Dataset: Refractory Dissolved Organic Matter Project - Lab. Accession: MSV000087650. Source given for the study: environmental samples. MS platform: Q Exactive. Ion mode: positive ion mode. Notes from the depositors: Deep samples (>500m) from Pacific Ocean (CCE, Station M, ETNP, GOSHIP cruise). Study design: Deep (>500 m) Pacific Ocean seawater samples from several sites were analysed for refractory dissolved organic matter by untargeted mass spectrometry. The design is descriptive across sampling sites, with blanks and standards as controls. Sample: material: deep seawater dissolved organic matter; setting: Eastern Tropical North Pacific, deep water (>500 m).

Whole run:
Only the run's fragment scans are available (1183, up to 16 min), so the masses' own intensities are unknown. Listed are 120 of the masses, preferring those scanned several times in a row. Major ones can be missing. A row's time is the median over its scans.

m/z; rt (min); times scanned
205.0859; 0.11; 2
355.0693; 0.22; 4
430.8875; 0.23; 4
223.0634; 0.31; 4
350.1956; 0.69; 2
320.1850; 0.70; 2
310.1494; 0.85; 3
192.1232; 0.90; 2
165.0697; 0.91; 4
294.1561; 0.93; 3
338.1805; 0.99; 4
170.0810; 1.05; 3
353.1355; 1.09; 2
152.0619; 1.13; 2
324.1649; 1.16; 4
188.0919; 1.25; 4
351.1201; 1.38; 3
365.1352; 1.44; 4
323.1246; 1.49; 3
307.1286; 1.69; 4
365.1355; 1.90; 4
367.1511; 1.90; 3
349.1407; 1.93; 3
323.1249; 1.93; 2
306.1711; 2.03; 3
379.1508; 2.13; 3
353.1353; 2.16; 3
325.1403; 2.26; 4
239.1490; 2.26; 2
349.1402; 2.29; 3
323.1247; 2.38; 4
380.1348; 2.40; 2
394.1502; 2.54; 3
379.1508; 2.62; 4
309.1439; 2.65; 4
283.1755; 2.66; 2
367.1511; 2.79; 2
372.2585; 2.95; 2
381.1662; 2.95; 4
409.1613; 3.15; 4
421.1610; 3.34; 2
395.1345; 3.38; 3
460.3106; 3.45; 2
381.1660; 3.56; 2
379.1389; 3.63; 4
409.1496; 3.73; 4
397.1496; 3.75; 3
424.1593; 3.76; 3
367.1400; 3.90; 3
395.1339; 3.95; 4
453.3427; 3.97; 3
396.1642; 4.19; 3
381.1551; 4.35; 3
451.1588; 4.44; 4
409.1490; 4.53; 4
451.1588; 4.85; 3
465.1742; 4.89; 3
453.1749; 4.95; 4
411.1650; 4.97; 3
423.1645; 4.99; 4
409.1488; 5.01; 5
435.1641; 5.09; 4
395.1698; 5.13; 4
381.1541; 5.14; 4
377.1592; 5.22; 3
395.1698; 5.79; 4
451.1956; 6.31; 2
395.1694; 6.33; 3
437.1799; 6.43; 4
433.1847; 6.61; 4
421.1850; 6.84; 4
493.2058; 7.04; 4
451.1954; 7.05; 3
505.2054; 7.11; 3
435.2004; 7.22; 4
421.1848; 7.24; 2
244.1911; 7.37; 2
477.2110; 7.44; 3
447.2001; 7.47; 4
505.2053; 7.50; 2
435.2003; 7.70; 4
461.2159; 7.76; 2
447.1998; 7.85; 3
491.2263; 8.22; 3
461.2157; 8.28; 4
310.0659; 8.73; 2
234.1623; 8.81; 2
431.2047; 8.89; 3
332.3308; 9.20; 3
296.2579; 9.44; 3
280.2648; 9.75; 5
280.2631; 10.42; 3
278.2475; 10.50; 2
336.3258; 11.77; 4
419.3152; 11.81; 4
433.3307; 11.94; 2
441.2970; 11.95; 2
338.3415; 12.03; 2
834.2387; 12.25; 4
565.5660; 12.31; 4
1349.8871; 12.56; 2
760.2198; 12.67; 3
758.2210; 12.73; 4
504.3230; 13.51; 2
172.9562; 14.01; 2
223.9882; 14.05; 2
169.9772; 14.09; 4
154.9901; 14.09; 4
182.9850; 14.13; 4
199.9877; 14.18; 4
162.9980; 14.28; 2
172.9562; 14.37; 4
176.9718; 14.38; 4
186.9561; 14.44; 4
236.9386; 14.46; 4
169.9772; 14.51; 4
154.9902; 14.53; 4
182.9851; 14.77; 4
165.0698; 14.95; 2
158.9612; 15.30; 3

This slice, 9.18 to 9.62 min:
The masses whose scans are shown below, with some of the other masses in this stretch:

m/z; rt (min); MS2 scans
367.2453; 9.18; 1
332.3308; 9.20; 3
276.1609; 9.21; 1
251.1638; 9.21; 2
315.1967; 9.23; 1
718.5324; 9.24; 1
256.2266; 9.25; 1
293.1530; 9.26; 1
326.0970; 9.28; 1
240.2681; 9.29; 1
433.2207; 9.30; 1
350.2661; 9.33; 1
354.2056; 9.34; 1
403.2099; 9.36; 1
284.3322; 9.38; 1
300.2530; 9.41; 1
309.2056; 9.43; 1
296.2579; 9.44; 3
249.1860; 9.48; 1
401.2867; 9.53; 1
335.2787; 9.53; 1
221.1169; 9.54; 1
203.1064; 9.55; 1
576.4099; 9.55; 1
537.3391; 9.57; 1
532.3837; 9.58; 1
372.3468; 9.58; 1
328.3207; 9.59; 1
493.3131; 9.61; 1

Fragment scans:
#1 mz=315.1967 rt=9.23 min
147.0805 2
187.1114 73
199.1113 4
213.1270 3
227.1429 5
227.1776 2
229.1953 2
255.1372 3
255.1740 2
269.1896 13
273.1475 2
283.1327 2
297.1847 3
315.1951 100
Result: Tentatively CC(C)c1ccc2c(c1)C(=O)CC1C(C)(C(=O)O)CCCC21C (C20H26O3, [M+H]+). (p = 0.54).
Chance of each structure for C20H26O3 [M+H]+: CC(C)c1ccc2c(c1)C(=O)CC1C(C)(C(=O)O)CCCC21C: 54%; CC(C)c1ccc2c(c1)C(=O)CC1(C)C(C(=O)O)CCCC21C: 8%; CC(C)c1ccc2c(c1)C(=O)CC1C(C)(C)CCCC21C(=O)O: 7%; CC(C)c1ccc2c(c1)CC(=O)C1C(C)(C(=O)O)CCCC21C: 6%; something else: 25%
Fragment ions: 315.1951 C20H27O3+ (precursor); 269.1896 C19H25O+ loss of CH2O2; 255.1372 C17H19O2+ loss of C3H8O; 227.1429 C16H19O+ loss of C4H8O2; 199.1113 C14H15O+; 187.1114 C13H15O+

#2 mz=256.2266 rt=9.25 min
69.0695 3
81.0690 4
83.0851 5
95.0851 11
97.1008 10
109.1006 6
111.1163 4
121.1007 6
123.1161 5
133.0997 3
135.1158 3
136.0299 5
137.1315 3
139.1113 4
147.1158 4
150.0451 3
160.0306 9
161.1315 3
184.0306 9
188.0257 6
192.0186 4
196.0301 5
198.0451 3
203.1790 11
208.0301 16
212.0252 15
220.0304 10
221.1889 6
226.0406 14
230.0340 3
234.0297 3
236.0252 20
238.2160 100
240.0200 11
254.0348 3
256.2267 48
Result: Tentative composition C15H30NO2+. (p = 0.79).
Fragment ions: 256.2267 C15H30NO2+ (precursor); 238.2160 C15H28NO+ loss of H2O; 221.1889 C15H25O+ loss of H2O + NH3; 203.1790 C15H23+ loss of 2 H2O + NH3; 139.1113 C9H15O+; 123.1161 C9H15+; 121.1007 C9H13+; 111.1163 C8H15+; 109.1006 C8H13+; 97.1008 C7H13+; 95.0851 C7H11+; 83.0851 C6H11+; 81.0690 C6H9+

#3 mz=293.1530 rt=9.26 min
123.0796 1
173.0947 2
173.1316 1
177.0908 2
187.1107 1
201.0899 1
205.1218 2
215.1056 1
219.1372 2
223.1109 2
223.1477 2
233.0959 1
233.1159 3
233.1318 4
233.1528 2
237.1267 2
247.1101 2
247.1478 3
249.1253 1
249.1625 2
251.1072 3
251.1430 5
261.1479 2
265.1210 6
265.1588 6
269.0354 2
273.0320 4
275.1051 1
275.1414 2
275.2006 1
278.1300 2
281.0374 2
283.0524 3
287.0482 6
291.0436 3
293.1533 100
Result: Tentative composition C20H21O2+.

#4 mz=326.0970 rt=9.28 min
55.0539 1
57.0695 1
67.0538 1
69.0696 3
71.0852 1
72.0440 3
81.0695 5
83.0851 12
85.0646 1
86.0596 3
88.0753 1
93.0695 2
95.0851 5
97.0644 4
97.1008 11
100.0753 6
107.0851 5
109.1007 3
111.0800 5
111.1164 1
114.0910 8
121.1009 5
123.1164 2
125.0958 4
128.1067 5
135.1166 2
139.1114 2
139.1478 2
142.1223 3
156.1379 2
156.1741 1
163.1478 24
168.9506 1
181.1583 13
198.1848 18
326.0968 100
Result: By mass alone: 128.1067 C7H14NO+, 125.0958 C8H13O+, 123.1164 C9H15+, 121.1009 C9H13+, 114.0910 C6H12NO+, 111.1164 C8H15+, 111.0800 C7H11O+, 109.1007 C8H13+, 107.0851 C8H11+, 100.0753 C5H10NO+, 97.1008 C7H13+, 97.0644 C6H9O+, 95.0851 C7H11+, 93.0695 C7H9+, 88.0753 C4H10NO+, 86.0596 C4H8NO+, 83.0851 C6H11+, 81.0695 C6H9+, 72.0440 C3H6NO+, 69.0696 C5H9+. No confident formula. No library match.

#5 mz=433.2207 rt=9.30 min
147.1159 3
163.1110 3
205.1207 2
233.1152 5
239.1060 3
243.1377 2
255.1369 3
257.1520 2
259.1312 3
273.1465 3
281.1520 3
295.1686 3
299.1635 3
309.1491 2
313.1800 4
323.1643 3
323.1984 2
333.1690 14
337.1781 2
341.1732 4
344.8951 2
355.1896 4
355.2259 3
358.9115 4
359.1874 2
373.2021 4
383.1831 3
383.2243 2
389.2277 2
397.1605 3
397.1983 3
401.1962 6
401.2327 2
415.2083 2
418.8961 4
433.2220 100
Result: Tentative composition C24H33O7+. (p = 0.60).
Chance of each structure for C24H32O7 [M+H]+: Eplerenone hydroxy acid, COC(=O)C1CC2=CC(=O)CCC2(C)C23OC2CC2(C)C(CCC2(O)CCC(=O)O)C13: 15%; COC(=O)C1CC2=CC(=O)CC3OC4(CCC5(C)C(CCC5(O)CCC(=O)O)C14)C23C: 4%; something else: 81%
Fragment ions: 433.2220 C24H33O7+ (precursor); 397.1983 C24H29O5+ loss of 2 H2O; 383.1831 C23H27O5+; 355.2259 C23H31O3+ loss of CH2O4; 355.1896 C22H27O4+ loss of C2H6O3; 341.1732 C21H25O4+ loss of C3H8O3; 337.1781 C22H25O3+; 333.1690 C19H25O5+; 323.1984 C22H27O2+; 299.1635 C19H23O3+; 295.1686 C20H23O2+; 281.1520 C19H21O2+; 273.1465 C17H21O3+; 259.1312 C16H19O3+; 257.1520 C17H21O2+; 255.1369 C17H19O2+; 243.1377 C16H19O2+; 239.1060 C16H15O2+; 205.1207 C13H17O2+; 163.1110 C11H15O+; 147.1159 C11H15+

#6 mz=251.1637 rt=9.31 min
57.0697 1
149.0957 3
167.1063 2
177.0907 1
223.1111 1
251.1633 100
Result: Likely formula C15H22O3 ([M+H]+, ion C15H23O3+). (p = 0.79).
Chance of each structure for C15H22O3 [M+H]+: CC(C)(C)C(=O)OCC1=CC(=O)C2CC1C2(C)C: 37%; butyl (2R)-2-(4-ethylphenoxy)propanoate, CCCCOC(=O)C(C)Oc1ccc(CC)cc1: 4%; something else: 59%
Fragment ions: 251.1633 C15H23O3+ (precursor); 177.0907 C11H13O2+ loss of C4H10O; 167.1063 C10H15O2+ loss of C5H8O; 149.0957 C10H13O+; 57.0697 C4H9+

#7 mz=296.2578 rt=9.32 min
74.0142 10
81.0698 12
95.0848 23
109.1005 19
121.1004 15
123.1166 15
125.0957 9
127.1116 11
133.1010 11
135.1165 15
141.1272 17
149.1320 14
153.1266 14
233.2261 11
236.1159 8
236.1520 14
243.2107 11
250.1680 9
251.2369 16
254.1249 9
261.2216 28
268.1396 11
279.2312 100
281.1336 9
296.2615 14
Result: Tentatively the lipid FA 18:3 (C18H30O2, [M+NH4]+). (p = 0.55).
Fragment ions: 279.2312 C18H31O2+ loss of NH3; 251.2369 C17H31O+ loss of CH3NO; 243.2107 C18H27+ loss of 2 H2O + NH3; 233.2261 C17H29+ loss of CH5NO2; 153.1266 C10H17O+; 149.1320 C11H17+; 141.1272 C9H17O+; 135.1165 C10H15+; 133.1010 C10H13+; 127.1116 C8H15O+; 125.0957 C8H13O+; 123.1166 C9H15+; 121.1004 C9H13+; 109.1005 C8H13+; 95.0848 C7H11+; 81.0698 C6H9+

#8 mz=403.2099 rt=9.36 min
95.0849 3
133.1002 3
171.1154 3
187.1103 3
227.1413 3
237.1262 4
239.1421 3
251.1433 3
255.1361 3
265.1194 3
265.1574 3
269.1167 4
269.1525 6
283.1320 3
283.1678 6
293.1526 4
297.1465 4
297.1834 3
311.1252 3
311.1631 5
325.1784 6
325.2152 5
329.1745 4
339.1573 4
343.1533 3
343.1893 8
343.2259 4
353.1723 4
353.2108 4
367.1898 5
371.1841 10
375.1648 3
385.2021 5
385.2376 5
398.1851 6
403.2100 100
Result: By mass alone: 133.1002 C10H13+, 95.0849 C7H11+. No confident formula. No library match.

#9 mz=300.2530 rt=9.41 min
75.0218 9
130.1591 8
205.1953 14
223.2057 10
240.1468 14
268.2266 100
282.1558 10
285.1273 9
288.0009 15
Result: Ion formula C17H34NO3+; adduct and structure open. A better scan would help confirm this. (p = 0.90).
Fragment ions: 268.2266 C16H30NO2+ loss of CH4O; 223.2057 C15H27O+ loss of C2H7NO2; 130.1591 C8H20N+

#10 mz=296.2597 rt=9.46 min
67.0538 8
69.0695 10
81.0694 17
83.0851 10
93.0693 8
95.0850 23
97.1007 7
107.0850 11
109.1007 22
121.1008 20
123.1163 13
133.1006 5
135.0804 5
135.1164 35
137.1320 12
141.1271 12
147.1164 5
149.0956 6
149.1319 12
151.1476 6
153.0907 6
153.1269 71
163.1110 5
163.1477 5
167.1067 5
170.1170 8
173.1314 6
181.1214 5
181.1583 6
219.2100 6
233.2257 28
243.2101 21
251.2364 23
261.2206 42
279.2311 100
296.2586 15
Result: By mass alone: 170.1170 C9H16NO2+, 163.1477 C12H19+, 153.1269 C10H17O+, 153.0907 C9H13O2+, 151.1476 C11H19+, 149.1319 C11H17+, 141.1271 C9H17O+, 137.1320 C10H17+, 135.1164 C10H15+, 123.1163 C9H15+, 121.1008 C9H13+, 109.1007 C8H13+, 107.0850 C8H11+, 97.1007 C7H13+, 95.0850 C7H11+, 93.0693 C7H9+, 83.0851 C6H11+, 81.0694 C6H9+, 69.0695 C5H9+, 67.0538 C5H7+. No confident formula. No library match.

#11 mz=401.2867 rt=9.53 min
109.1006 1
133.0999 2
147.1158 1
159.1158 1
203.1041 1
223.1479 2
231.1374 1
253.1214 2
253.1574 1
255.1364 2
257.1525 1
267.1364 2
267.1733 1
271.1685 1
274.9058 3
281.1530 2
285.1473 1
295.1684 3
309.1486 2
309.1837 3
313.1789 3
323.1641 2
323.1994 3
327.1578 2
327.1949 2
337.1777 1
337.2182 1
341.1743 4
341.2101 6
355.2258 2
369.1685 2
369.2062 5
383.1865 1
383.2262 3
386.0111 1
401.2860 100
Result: Ion formula C20H42NaO6+; adduct and structure open. This ion alone may not settle the call.

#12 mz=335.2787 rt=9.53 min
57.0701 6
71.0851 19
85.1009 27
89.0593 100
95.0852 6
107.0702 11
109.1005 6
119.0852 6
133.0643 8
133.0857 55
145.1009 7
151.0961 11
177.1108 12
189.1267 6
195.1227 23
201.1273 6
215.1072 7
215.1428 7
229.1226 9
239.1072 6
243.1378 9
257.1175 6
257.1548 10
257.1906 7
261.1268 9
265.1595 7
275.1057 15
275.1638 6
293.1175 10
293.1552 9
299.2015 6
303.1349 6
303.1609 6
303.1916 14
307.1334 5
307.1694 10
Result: Likely formula C18H38O5 ([M+H]+, ion C18H39O5+). (p = 0.91). Likely class: Organooxygen compounds.
Chance of each structure for C18H38O5 [M+H]+: 2-[2-[2-(2-decoxyethoxy)ethoxy]ethoxy]ethanol, CCCCCCCCCCOCCOCCOCCOCCO: 44%; something else: 56%
Fragment ions: 195.1227 C8H19O5+; 151.0961 C6H15O4+; 145.1009 C11H13+; 119.0852 C9H11+; 109.1005 C8H13+; 107.0702 C4H11O3+; 95.0852 C7H11+; 85.1009 C6H13+; 71.0851 C5H11+; 57.0701 C4H9+

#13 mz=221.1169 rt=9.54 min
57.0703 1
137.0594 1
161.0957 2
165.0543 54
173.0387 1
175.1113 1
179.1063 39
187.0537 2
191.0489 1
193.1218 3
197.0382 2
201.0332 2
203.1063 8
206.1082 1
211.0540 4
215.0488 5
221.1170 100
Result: Likely formula C13H16O3 ([M+H]+, ion C13H17O3+). (p = 0.79).
Fragment ions: 221.1170 C13H17O3+ (precursor); 203.1063 C13H15O2+ loss of H2O; 193.1218 C12H17O2+ loss of CO; 179.1063 C11H15O2+ loss of C2H2O; 165.0543 C9H9O3+ loss of C4H8; 161.0957 C11H13O+ loss of C2H4O2

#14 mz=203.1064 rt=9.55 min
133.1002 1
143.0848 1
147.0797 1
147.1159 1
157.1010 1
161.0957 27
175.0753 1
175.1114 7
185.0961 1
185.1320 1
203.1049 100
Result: Elutes with scan 13, and together they fit one molecule, C13H16O3, as [M+H]+ there and [M+H-H2O]+ here. The ion is then C13H15O2+.
Fragment ions: 203.1049 C13H15O2+ (precursor); 175.1114 C12H15O+ loss of CO; 175.0753 C11H11O2+ loss of C2H4; 161.0957 C11H13O+ loss of C2H2O

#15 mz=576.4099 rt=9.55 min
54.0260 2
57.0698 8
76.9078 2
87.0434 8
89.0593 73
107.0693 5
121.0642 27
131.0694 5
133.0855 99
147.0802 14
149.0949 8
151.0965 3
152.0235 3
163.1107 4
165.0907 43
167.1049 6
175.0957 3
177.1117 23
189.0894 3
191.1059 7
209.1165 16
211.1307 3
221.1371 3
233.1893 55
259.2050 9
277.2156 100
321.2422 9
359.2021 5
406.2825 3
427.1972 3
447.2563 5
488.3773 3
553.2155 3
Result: Tentatively Anapoe-X-114, CC(C)(C)CC(C)(C)c1ccc(OCCOCCOCCOCCOCCOCCOCCOCCO)cc1 (C30H54O9, [M+NH4]+). (p = 0.52).
Chance of each structure for C30H54O9 [M+NH4]+: Anapoe-X-114, CC(C)(C)CC(C)(C)c1ccc(OCCOCCOCCOCCOCCOCCOCCOCCO)cc1: 52%; CCCCCCCCc1ccc(OCCOCCOCCOCCOCCOCCOCCOCCO)cc1: 11%; something else: 37%
Fragment ions: 447.2563 C22H39O9+; 277.2156 C18H29O2+; 259.2050 C18H27O+; 233.1893 C16H25O+; 209.1165 C12H17O3+; 191.1059 C12H15O2+; 177.1117 C8H17O4+; 165.0907 C10H13O2+; 149.0949 C10H13O+; 147.0802 C10H11O+; 133.0855 C6H13O3+; 131.0694 C6H11O3+; 121.0642 C8H9O+; 107.0693 C4H11O3+; 89.0593 C4H9O2+; 87.0434 C4H7O2+; 57.0698 C4H9+

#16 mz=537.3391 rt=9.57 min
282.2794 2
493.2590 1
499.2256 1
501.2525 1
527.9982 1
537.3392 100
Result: Ion formula C28H50NaO8+; adduct and structure open. This ion alone may not settle the call.

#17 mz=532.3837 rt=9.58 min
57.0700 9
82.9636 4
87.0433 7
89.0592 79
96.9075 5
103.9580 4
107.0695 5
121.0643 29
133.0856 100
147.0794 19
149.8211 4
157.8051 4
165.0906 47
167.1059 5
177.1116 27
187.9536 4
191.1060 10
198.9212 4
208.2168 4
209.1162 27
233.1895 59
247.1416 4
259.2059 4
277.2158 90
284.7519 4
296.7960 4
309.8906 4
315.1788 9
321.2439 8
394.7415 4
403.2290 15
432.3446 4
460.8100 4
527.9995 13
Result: [M+NH4]+ of C28H50O8, probably CC(C)(C)CC(C)(C)c1ccc(OCCOCCOCCOCCOCCOCCOCCO)cc1. (p = 0.73).
Chance of each structure for C28H50O8 [M+NH4]+: CC(C)(C)CC(C)(C)c1ccc(OCCOCCOCCOCCOCCOCCOCCO)cc1: 73%; something else: 27%
Fragment ions: 432.3446 C27H46NO3+; 315.1788 C16H27O6+; 277.2158 C18H29O2+ from *CCOCCOc1ccc(C(C)(C)CC(C)(C)C)cc1; 233.1895 C16H25O+ from *CCOc1ccc(C(C)(C)CC(C)(C)C)cc1; 209.1162 C12H17O3+; 191.1060 C12H15O2+; 167.1059 C10H15O2+; 165.0906 C10H13O2+; 147.0794 C10H11O+; 121.0643 C8H9O+; 107.0695 C4H11O3+ from *OCCOCCO; 87.0433 C4H7O2+; 57.0700 C4H9+ from *C(C)(C)C

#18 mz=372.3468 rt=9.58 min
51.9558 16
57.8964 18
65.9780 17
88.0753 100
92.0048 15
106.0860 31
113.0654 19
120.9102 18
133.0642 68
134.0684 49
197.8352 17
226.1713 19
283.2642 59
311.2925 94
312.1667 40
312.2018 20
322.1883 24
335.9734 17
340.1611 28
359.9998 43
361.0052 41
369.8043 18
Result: Ion formula C22H46NO3+; adduct and structure open.

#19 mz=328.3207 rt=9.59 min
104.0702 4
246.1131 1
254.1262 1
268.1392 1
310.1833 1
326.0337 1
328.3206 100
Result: Ion formula C20H42NO2+; adduct and structure open. (p = 0.91).
Fragment ions: 328.3206 C20H42NO2+ (precursor); 104.0702 C4H10NO2+

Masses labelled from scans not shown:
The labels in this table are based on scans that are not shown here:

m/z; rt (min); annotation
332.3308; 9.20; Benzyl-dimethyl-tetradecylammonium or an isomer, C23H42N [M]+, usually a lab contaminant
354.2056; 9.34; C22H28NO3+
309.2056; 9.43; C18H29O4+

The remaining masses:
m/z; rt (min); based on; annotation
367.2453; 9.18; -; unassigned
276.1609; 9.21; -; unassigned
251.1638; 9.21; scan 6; probably C15H22O3 [M+H]+
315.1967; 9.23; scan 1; tentatively CC(C)c1ccc2c(c1)C(=O)CC1C(C)(C(=O)O)CCCC21C, C20H26O3 [M+H]+
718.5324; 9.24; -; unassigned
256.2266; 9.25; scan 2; tentatively C15H30NO2+
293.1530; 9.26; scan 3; tentatively C20H21O2+
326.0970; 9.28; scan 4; unassigned
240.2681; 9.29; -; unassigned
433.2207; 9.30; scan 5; tentatively C24H33O7+
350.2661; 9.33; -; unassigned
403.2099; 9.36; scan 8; unassigned
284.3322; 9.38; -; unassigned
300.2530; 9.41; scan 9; probably C17H34NO3+
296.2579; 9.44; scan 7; tentatively FA 18:3, C18H30O2 [M+NH4]+
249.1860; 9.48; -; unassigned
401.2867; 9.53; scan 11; probably C20H42NaO6+
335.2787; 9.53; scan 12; probably C18H38O5 [M+H]+
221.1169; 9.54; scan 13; probably C13H16O3 [M+H]+
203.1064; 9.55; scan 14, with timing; probably [M+H-H2O]+ of the molecule that gives 221.1169 (C13H16O3)
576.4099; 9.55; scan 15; tentatively Anapoe-X-114, C30H54O9 [M+NH4]+, usually a lab contaminant
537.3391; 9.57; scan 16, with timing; probably [M+Na]+ of the molecule that gives 532.3837 (C28H50O8), usually a lab contaminant
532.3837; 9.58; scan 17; likely CC(C)(C)CC(C)(C)c1ccc(OCCOCCOCCOCCOCCOCCOCCO)cc1, C28H50O8 [M+NH4]+, usually a lab contaminant
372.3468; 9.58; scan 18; probably C22H46NO3+
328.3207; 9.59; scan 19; C20H42NO2+
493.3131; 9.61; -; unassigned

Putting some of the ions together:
- At 9.54 min, 2 masses probably come from one molecule, C13H16O3: 221.1169 [M+H]+ and 203.1064 [M+H-H2O]+.
- At 9.58 min, 2 masses probably come from one molecule, likely CC(C)(C)CC(C)(C)c1ccc(OCCOCCOCCOCCOCCOCCOCCO)cc1 (C28H50O8), usually a lab contaminant: 532.3837 [M+NH4]+ and 537.3391 [M+Na]+.